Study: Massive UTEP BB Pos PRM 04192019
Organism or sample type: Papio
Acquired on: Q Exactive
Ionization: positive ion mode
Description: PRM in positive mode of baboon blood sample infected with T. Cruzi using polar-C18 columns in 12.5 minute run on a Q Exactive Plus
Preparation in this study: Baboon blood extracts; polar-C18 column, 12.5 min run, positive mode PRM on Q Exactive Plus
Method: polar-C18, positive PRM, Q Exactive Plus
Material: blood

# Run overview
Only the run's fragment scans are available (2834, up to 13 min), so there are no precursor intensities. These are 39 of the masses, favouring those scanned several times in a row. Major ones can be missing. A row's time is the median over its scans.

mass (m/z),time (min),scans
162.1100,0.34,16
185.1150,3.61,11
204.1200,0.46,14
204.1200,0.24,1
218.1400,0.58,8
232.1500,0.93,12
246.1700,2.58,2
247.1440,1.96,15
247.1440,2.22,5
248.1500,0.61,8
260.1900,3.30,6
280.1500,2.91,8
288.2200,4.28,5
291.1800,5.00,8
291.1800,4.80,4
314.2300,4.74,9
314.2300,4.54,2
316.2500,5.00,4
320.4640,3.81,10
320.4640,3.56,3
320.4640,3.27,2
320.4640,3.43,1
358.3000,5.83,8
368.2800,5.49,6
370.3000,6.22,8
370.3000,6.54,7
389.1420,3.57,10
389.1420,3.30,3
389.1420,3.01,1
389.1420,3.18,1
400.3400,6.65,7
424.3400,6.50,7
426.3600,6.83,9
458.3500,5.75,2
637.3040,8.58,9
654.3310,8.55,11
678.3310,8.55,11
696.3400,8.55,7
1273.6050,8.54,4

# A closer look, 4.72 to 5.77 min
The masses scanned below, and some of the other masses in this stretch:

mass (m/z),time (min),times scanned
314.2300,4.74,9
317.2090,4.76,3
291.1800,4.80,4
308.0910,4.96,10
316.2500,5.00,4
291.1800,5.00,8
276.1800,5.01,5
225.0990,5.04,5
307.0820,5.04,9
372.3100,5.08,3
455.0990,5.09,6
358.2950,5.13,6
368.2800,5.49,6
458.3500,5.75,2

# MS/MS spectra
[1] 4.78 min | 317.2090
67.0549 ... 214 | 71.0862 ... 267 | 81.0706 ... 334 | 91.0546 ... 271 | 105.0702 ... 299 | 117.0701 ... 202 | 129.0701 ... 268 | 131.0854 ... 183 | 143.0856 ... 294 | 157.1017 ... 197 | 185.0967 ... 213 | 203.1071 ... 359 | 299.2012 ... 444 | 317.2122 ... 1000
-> Precursor ion composition C20H29O3+; no structure assigned.
Assigned peaks: 67.0549 C5H7+ | 71.0862 C5H11+ | 81.0706 C6H9+ | 91.0546 C7H7+ | 105.0702 C8H9+ | 117.0701 C9H9+ | 129.0701 C10H9+ | 131.0854 C10H11+ | 143.0856 C11H11+ | 157.1017 C12H13+ | 185.0967 C13H13O+ | 203.1071 C13H15O2+ | 299.2012 C20H27O2+ | 317.2122 precursor

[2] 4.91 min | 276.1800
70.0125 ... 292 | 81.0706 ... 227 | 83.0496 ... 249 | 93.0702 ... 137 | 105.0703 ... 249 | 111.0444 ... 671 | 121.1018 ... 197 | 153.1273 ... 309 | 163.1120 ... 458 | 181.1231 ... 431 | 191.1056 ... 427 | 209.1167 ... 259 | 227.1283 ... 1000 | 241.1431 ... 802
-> Ion C13H26NO5+, likely [M+NH4]+ of C13H22O5; structure open.
Assigned peaks: 81.0706 C6H9+ | 83.0496 C5H7O+ | 93.0702 C7H9+ | 105.0703 C8H9+ | 111.0444 C6H7O2+ | 121.1018 C9H13+ | 153.1273 C10H17O+ | 163.1120 C11H15O+ | 181.1231 C11H17O2+ | 191.1056 C12H15O2+ | 209.1167 C12H17O3+ | 227.1283 C12H19O4+ | 241.1431 C13H21O4+

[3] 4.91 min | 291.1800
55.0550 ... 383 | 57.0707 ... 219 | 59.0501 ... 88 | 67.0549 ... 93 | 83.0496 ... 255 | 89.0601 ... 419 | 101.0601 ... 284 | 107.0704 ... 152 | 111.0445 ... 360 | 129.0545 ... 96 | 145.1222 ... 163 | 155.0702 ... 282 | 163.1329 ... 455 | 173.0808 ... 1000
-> Ion C14H27O6+, likely [M+H]+ of C14H26O6; structure open.
Assigned peaks: 55.0550 C4H7+ | 57.0707 C4H9+ | 59.0501 C3H7O+ | 67.0549 C5H7+ | 83.0496 C5H7O+ | 89.0601 C4H9O2+ | 101.0601 C5H9O2+ | 107.0704 C4H11O3+ | 111.0445 C6H7O2+ | 129.0545 C6H9O3+ | 145.1222 C8H17O2+ | 155.0702 C8H11O3+ | 163.1329 C8H19O3+ | 173.0808 C8H13O4+
Ranked candidates for C14H26O6 [M+H]+: 6-[2-(2-butoxyethoxy)ethoxy]-6-oxohexanoic acid, CCCCOCCOCCOC(=O)CCCCC(=O)O, p=0.46 | none of these, p=0.54

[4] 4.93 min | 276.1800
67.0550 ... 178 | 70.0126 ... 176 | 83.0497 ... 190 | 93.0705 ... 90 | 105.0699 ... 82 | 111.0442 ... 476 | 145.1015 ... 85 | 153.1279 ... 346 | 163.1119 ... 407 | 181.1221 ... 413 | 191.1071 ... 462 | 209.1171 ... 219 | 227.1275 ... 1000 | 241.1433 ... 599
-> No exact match. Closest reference: 4-Oxododecanedioic acid, O=C(O)CCCCCCCC(=O)CCC(=O)O ([M+NH4]+ 262.1649), shifted by +14.0157 (+CH2). Likely C13H22O5, observed as [M+NH4]+. Treat the relationship as a lead only.
Assigned peaks: 83.0497 C5H7O+ | 93.0705 C7H9+ | 105.0699 C8H9+ | 111.0442 C6H7O2+ | 145.1015 C11H13+ | 153.1279 C10H17O+ | 163.1119 C11H15O+ | 181.1221 C11H17O2+ | 191.1071 C12H15O2+ | 209.1171 C12H17O3+ | 227.1275 C12H19O4+ | 241.1433 C13H21O4+

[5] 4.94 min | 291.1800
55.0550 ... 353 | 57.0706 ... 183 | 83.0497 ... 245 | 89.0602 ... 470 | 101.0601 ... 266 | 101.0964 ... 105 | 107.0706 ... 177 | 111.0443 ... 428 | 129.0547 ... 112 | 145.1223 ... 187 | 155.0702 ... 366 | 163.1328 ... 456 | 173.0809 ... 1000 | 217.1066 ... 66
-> Ion C14H27O6+, likely [M+H]+ of C14H26O6; structure open.
Assigned peaks: 55.0550 C4H7+ | 57.0706 C4H9+ | 83.0497 C5H7O+ | 89.0602 C4H9O2+ | 101.0601 C5H9O2+ | 101.0964 C6H13O+ | 107.0706 C4H11O3+ | 111.0443 C6H7O2+ | 129.0547 C6H9O3+ | 145.1223 C8H17O2+ | 155.0702 C8H11O3+ | 163.1328 C8H19O3+ | 173.0809 C8H13O4+ | 217.1066 C10H17O5+
Ranked candidates for C14H26O6 [M+H]+: 6-[2-(2-butoxyethoxy)ethoxy]-6-oxohexanoic acid, CCCCOCCOCCOC(=O)CCCCC(=O)O, p=0.46 | none of these, p=0.54

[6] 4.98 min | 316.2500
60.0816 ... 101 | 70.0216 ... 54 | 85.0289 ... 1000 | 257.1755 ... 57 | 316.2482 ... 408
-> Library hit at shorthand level: CAR 10:0 | C17H33NO4 | [M+H]+.
Assigned peaks: 60.0816 C3H10N+ | 85.0289 C4H5O2+ | 257.1755 C14H25O4+ | 316.2482 precursor

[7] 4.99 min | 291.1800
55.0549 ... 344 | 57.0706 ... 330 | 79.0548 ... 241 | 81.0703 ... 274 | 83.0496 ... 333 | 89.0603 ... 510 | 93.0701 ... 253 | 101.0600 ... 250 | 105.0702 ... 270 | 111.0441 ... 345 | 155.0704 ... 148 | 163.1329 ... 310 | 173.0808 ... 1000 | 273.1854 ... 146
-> Ion C14H27O6+, likely [M+H]+ of C14H26O6; structure open.
Assigned peaks: 55.0549 C4H7+ | 57.0706 C4H9+ | 79.0548 C6H7+ | 81.0703 C6H9+ | 83.0496 C5H7O+ | 89.0603 C4H9O2+ | 93.0701 C7H9+ | 101.0600 C5H9O2+ | 105.0702 C8H9+ | 111.0441 C6H7O2+ | 155.0704 C8H11O3+ | 163.1329 C8H19O3+ | 173.0808 C8H13O4+
Ranked candidates for C14H26O6 [M+H]+: 6-[2-(2-butoxyethoxy)ethoxy]-6-oxohexanoic acid, CCCCOCCOCCOC(=O)CCCCC(=O)O, p=0.46 | none of these, p=0.54

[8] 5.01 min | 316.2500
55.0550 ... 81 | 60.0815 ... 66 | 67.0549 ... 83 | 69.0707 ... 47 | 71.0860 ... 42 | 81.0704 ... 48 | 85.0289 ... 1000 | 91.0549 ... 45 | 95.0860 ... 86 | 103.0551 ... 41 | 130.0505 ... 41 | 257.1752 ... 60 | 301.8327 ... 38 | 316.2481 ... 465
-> C17H33NO4, [M+H]+: CAR 10:0 or an isomer (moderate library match).
Assigned peaks: 60.0815 C3H10N+ | 71.0860 C5H11+ | 81.0704 C6H9+ | 85.0289 C4H5O2+ | 95.0860 C7H11+ | 257.1752 C14H25O4+ | 316.2481 precursor

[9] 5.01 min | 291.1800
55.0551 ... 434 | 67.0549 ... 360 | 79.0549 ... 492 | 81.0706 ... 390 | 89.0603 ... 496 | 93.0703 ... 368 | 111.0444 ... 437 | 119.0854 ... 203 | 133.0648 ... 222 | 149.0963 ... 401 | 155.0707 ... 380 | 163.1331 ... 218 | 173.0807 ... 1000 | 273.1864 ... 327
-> Ion C14H27O6+, likely [M+H]+ of C14H26O6; structure open.
Assigned peaks: 55.0551 C4H7+ | 67.0549 C5H7+ | 79.0549 C6H7+ | 81.0706 C6H9+ | 89.0603 C4H9O2+ | 93.0703 C7H9+ | 111.0444 C6H7O2+ | 119.0854 C9H11+ | 133.0648 C9H9O+ | 149.0963 C10H13O+ | 155.0707 C8H11O3+ | 163.1331 C8H19O3+ | 173.0807 C8H13O4+
Ranked candidates for C14H26O6 [M+H]+: 6-[2-(2-butoxyethoxy)ethoxy]-6-oxohexanoic acid, CCCCOCCOCCOC(=O)CCCCC(=O)O, p=0.18 | none of these, p=0.82

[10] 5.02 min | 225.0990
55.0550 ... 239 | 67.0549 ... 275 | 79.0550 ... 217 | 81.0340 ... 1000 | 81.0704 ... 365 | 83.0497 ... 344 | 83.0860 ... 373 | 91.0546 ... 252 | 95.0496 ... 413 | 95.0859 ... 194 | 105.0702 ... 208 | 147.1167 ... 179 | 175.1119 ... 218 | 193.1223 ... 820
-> Fragments with one fitting formula: 105.0702 C8H9+, 95.0859 C7H11+, 91.0546 C7H7+, 83.0860 C6H11+, 81.0704 C6H9+, 79.0550 C6H7+, 67.0549 C5H7+, 55.0550 C4H7+.

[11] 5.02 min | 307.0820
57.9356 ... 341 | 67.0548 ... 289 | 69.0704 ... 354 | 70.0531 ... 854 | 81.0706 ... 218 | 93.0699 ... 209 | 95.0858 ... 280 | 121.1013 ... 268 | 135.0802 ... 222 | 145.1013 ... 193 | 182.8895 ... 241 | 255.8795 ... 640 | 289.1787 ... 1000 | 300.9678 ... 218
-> Fragments with one fitting formula: 121.1013 C9H13+, 95.0858 C7H11+, 93.0699 C7H9+, 81.0706 C6H9+, 69.0704 C5H9+, 67.0548 C5H7+.

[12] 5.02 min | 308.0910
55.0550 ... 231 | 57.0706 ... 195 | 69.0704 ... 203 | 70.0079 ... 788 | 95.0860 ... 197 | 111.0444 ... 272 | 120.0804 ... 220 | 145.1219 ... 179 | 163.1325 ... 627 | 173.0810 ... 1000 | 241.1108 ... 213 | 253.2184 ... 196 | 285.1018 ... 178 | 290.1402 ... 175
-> Fragments with one fitting formula: 95.0860 C7H11+, 69.0704 C5H9+, 57.0706 C4H9+, 55.0550 C4H7+.

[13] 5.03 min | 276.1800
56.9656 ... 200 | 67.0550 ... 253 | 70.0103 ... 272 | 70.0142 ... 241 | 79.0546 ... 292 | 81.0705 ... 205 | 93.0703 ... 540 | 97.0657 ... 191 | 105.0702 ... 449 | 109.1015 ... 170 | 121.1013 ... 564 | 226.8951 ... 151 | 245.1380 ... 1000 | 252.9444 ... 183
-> Best ion formula, uncertain: C13H26NO5+.
Assigned peaks: 67.0550 C5H7+ | 79.0546 C6H7+ | 81.0705 C6H9+ | 93.0703 C7H9+ | 97.0657 C6H9O+ | 105.0702 C8H9+ | 109.1015 C8H13+ | 121.1013 C9H13+ | 245.1380 C12H21O5+

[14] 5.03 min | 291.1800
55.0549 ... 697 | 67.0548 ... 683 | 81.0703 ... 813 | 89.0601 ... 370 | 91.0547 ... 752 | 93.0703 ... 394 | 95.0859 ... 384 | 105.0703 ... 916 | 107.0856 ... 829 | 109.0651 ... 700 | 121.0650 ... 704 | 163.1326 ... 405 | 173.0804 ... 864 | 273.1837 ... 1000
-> Ion C14H27O6+, likely [M+H]+ of C14H26O6; structure open.
Assigned peaks: 55.0549 C4H7+ | 67.0548 C5H7+ | 81.0703 C6H9+ | 89.0601 C4H9O2+ | 91.0547 C7H7+ | 93.0703 C7H9+ | 95.0859 C7H11+ | 105.0703 C8H9+ | 107.0856 C8H11+ | 109.0651 C7H9O+ | 121.0650 C8H9O+ | 163.1326 C8H19O3+ | 173.0804 C8H13O4+
Ranked candidates for C14H26O6 [M+H]+: 6-[2-(2-butoxyethoxy)ethoxy]-6-oxohexanoic acid, CCCCOCCOCCOC(=O)CCCCC(=O)O, p=0.18 | none of these, p=0.82

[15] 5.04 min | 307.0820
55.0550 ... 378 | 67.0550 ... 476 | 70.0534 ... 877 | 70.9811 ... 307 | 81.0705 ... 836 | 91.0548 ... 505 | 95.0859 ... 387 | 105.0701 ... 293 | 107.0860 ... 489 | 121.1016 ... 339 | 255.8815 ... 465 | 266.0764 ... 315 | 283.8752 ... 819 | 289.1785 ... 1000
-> Best ion formula, uncertain: C16H11N4O3+. This spectrum alone may not be enough to confirm it.

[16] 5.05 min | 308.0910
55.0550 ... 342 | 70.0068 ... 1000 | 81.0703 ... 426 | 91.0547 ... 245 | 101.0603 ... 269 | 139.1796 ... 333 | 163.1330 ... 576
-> Fragments with one fitting formula: 91.0547 C7H7+, 81.0703 C6H9+, 55.0550 C4H7+.

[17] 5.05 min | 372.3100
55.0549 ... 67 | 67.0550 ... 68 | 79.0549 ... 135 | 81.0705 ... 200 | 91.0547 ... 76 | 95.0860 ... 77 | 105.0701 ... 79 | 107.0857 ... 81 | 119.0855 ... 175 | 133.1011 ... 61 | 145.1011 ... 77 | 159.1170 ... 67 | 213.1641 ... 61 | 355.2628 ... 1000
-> Ion formula C21H42NO4+; adduct and structure open. A better scan would help confirm this. Much of the strong signal is not assigned to this ion.

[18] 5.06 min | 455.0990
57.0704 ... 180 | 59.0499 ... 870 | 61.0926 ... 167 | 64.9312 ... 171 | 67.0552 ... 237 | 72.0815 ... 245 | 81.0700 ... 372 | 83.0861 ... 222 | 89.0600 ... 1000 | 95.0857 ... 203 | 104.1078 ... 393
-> Fragments with one fitting formula: 104.1078 C5H14NO+, 95.0857 C7H11+, 89.0600 C4H9O2+, 83.0861 C6H11+, 81.0700 C6H9+, 72.0815 C4H10N+, 67.0552 C5H7+, 59.0499 C3H7O+, 57.0704 C4H9+.

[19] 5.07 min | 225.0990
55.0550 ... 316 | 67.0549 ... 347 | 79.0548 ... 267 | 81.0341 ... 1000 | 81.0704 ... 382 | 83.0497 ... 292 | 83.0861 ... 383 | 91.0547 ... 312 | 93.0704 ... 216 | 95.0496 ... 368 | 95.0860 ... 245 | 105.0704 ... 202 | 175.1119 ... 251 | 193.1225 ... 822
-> Fragments with one fitting formula: 105.0704 C8H9+, 95.0860 C7H11+, 93.0704 C7H9+, 91.0547 C7H7+, 83.0861 C6H11+, 81.0704 C6H9+, 79.0548 C6H7+, 67.0549 C5H7+, 55.0550 C4H7+.

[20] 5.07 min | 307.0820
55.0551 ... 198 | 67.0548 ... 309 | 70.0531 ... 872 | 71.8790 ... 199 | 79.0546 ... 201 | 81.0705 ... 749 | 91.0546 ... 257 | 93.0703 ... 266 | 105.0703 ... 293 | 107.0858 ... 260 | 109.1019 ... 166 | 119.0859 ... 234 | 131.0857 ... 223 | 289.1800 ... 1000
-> Best ion formula, uncertain: C16H11N4O3+. This spectrum alone may not be enough to confirm it.

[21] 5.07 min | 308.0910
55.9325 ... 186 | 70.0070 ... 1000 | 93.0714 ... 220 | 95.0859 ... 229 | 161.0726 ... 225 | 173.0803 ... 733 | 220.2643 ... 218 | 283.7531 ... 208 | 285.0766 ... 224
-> Fragments with one fitting formula: 95.0859 C7H11+, 93.0714 C7H9+.

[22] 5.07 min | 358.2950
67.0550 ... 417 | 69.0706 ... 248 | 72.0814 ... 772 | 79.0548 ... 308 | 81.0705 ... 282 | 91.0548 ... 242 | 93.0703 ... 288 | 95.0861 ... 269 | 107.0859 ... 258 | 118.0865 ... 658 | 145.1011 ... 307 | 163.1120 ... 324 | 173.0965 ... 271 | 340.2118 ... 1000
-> Best ion formula, uncertain: C20H40NO4+. A better scan would help confirm this.
Assigned peaks: 67.0550 C5H7+ | 69.0706 C5H9+ | 79.0548 C6H7+ | 81.0705 C6H9+ | 91.0548 C7H7+ | 93.0703 C7H9+ | 95.0861 C7H11+ | 107.0859 C8H11+ | 145.1011 C11H13+ | 163.1120 C11H15O+ | 173.0965 C12H13O+

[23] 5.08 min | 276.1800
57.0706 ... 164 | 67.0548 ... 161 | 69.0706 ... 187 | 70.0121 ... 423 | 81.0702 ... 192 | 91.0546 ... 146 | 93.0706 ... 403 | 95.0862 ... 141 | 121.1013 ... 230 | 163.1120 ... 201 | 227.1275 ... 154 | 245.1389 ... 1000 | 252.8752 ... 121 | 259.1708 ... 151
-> Ion formula C13H26NO5+; adduct and structure open.
Assigned peaks: 57.0706 C4H9+ | 67.0548 C5H7+ | 69.0706 C5H9+ | 81.0702 C6H9+ | 91.0546 C7H7+ | 93.0706 C7H9+ | 95.0862 C7H11+ | 121.1013 C9H13+ | 163.1120 C11H15O+ | 227.1275 C12H19O4+ | 245.1389 C12H21O5+

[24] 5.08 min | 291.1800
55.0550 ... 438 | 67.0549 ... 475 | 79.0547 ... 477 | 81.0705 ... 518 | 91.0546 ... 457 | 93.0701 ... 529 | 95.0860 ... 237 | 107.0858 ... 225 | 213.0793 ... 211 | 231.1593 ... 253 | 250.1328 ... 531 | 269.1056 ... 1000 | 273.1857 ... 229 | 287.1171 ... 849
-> Ion C14H27O6+, likely [M+H]+ of C14H26O6; structure open. A better scan would help confirm this.
Assigned peaks: 55.0550 C4H7+ | 67.0549 C5H7+ | 79.0547 C6H7+ | 81.0705 C6H9+ | 91.0546 C7H7+ | 93.0701 C7H9+ | 95.0860 C7H11+ | 107.0858 C8H11+ | 231.1593 C12H23O4+
Ranked candidates for C14H26O6 [M+H]+: 6-[2-(2-butoxyethoxy)ethoxy]-6-oxohexanoic acid, CCCCOCCOCCOC(=O)CCCCC(=O)O, p=0.42 | none of these, p=0.58

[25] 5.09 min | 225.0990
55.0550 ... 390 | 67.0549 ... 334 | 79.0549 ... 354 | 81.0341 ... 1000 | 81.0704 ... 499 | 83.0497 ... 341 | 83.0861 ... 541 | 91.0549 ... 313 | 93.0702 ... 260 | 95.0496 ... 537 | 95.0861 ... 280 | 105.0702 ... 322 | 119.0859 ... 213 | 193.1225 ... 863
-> Fragments with one fitting formula: 119.0859 C9H11+, 105.0702 C8H9+, 95.0861 C7H11+, 93.0702 C7H9+, 91.0549 C7H7+, 83.0861 C6H11+, 81.0704 C6H9+, 79.0549 C6H7+, 67.0549 C5H7+, 55.0550 C4H7+.

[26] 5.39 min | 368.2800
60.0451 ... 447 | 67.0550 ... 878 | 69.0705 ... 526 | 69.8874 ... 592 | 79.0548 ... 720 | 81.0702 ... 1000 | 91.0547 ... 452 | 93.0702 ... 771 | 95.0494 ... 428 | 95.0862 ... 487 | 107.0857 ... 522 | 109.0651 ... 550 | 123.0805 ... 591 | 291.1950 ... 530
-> Ion formula C21H38NO4+; adduct and structure open.
Assigned peaks: 60.0451 C2H6NO+ | 67.0550 C5H7+ | 69.0705 C5H9+ | 79.0548 C6H7+ | 81.0702 C6H9+ | 91.0547 C7H7+ | 93.0702 C7H9+ | 95.0494 C6H7O+ | 95.0862 C7H11+ | 107.0857 C8H11+ | 109.0651 C7H9O+ | 123.0805 C8H11O+ | 291.1950 C18H27O3+

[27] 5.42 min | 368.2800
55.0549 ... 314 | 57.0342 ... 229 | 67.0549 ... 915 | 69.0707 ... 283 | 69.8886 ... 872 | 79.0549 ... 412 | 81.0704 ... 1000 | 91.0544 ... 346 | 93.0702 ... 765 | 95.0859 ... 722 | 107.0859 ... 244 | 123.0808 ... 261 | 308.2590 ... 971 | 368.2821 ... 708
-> Ion formula C21H38NO4+; adduct and structure open.
Assigned peaks: 55.0549 C4H7+ | 57.0342 C3H5O+ | 67.0549 C5H7+ | 69.0707 C5H9+ | 79.0549 C6H7+ | 81.0704 C6H9+ | 91.0544 C7H7+ | 93.0702 C7H9+ | 95.0859 C7H11+ | 107.0859 C8H11+ | 123.0808 C8H11O+ | 308.2590 C19H34NO2+ | 368.2821 precursor

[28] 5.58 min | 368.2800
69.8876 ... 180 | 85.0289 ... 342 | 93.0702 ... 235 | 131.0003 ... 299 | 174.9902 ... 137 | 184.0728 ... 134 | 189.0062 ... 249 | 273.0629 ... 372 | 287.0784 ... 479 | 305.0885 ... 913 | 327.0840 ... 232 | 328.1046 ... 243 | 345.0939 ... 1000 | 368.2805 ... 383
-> Best ion formula, uncertain: C21H38NO4+. A better scan would help confirm this. Much of the strong signal is not assigned to this ion.

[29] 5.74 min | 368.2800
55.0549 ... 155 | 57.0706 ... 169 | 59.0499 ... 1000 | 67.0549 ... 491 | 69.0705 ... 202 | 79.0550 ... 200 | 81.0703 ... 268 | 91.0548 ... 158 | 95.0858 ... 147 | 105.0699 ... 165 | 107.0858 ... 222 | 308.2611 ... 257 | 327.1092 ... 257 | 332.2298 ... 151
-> Ion formula C21H38NO4+; adduct and structure open.
Assigned peaks: 55.0549 C4H7+ | 57.0706 C4H9+ | 59.0499 C3H7O+ | 67.0549 C5H7+ | 69.0705 C5H9+ | 79.0550 C6H7+ | 81.0703 C6H9+ | 91.0548 C7H7+ | 95.0858 C7H11+ | 105.0699 C8H9+ | 107.0858 C8H11+ | 308.2611 C19H34NO2+

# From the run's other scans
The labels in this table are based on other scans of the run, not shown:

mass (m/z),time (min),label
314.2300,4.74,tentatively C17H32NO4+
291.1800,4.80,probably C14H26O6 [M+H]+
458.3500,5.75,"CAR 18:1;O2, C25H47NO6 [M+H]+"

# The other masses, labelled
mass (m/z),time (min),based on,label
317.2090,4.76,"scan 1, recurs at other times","C20H29O3+ (perhaps background, or a peak's tail)"
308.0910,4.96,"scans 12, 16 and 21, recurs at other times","unlabelled (perhaps background, or a peak's tail)"
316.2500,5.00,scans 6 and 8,"putatively CAR 10:0, C17H33NO4 [M+H]+"
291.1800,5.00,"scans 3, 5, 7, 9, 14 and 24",probably C14H26O6 [M+H]+
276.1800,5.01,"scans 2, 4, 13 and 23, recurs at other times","probably C13H22O5 [M+NH4]+ (perhaps background, or a peak's tail)"
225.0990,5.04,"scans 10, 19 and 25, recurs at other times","unlabelled (perhaps background, or a peak's tail)"
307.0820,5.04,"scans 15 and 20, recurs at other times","tentatively C16H11N4O3+ (perhaps background, or a peak's tail)"
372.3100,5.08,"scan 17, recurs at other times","probably C21H42NO4+ (the spectrum may be mixed) (perhaps background, or a peak's tail)"
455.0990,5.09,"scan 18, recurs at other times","unlabelled (perhaps background, or a peak's tail)"
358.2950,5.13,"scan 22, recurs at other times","tentatively C20H40NO4+ (perhaps background, or a peak's tail)"
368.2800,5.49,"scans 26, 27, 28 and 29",C21H38NO4+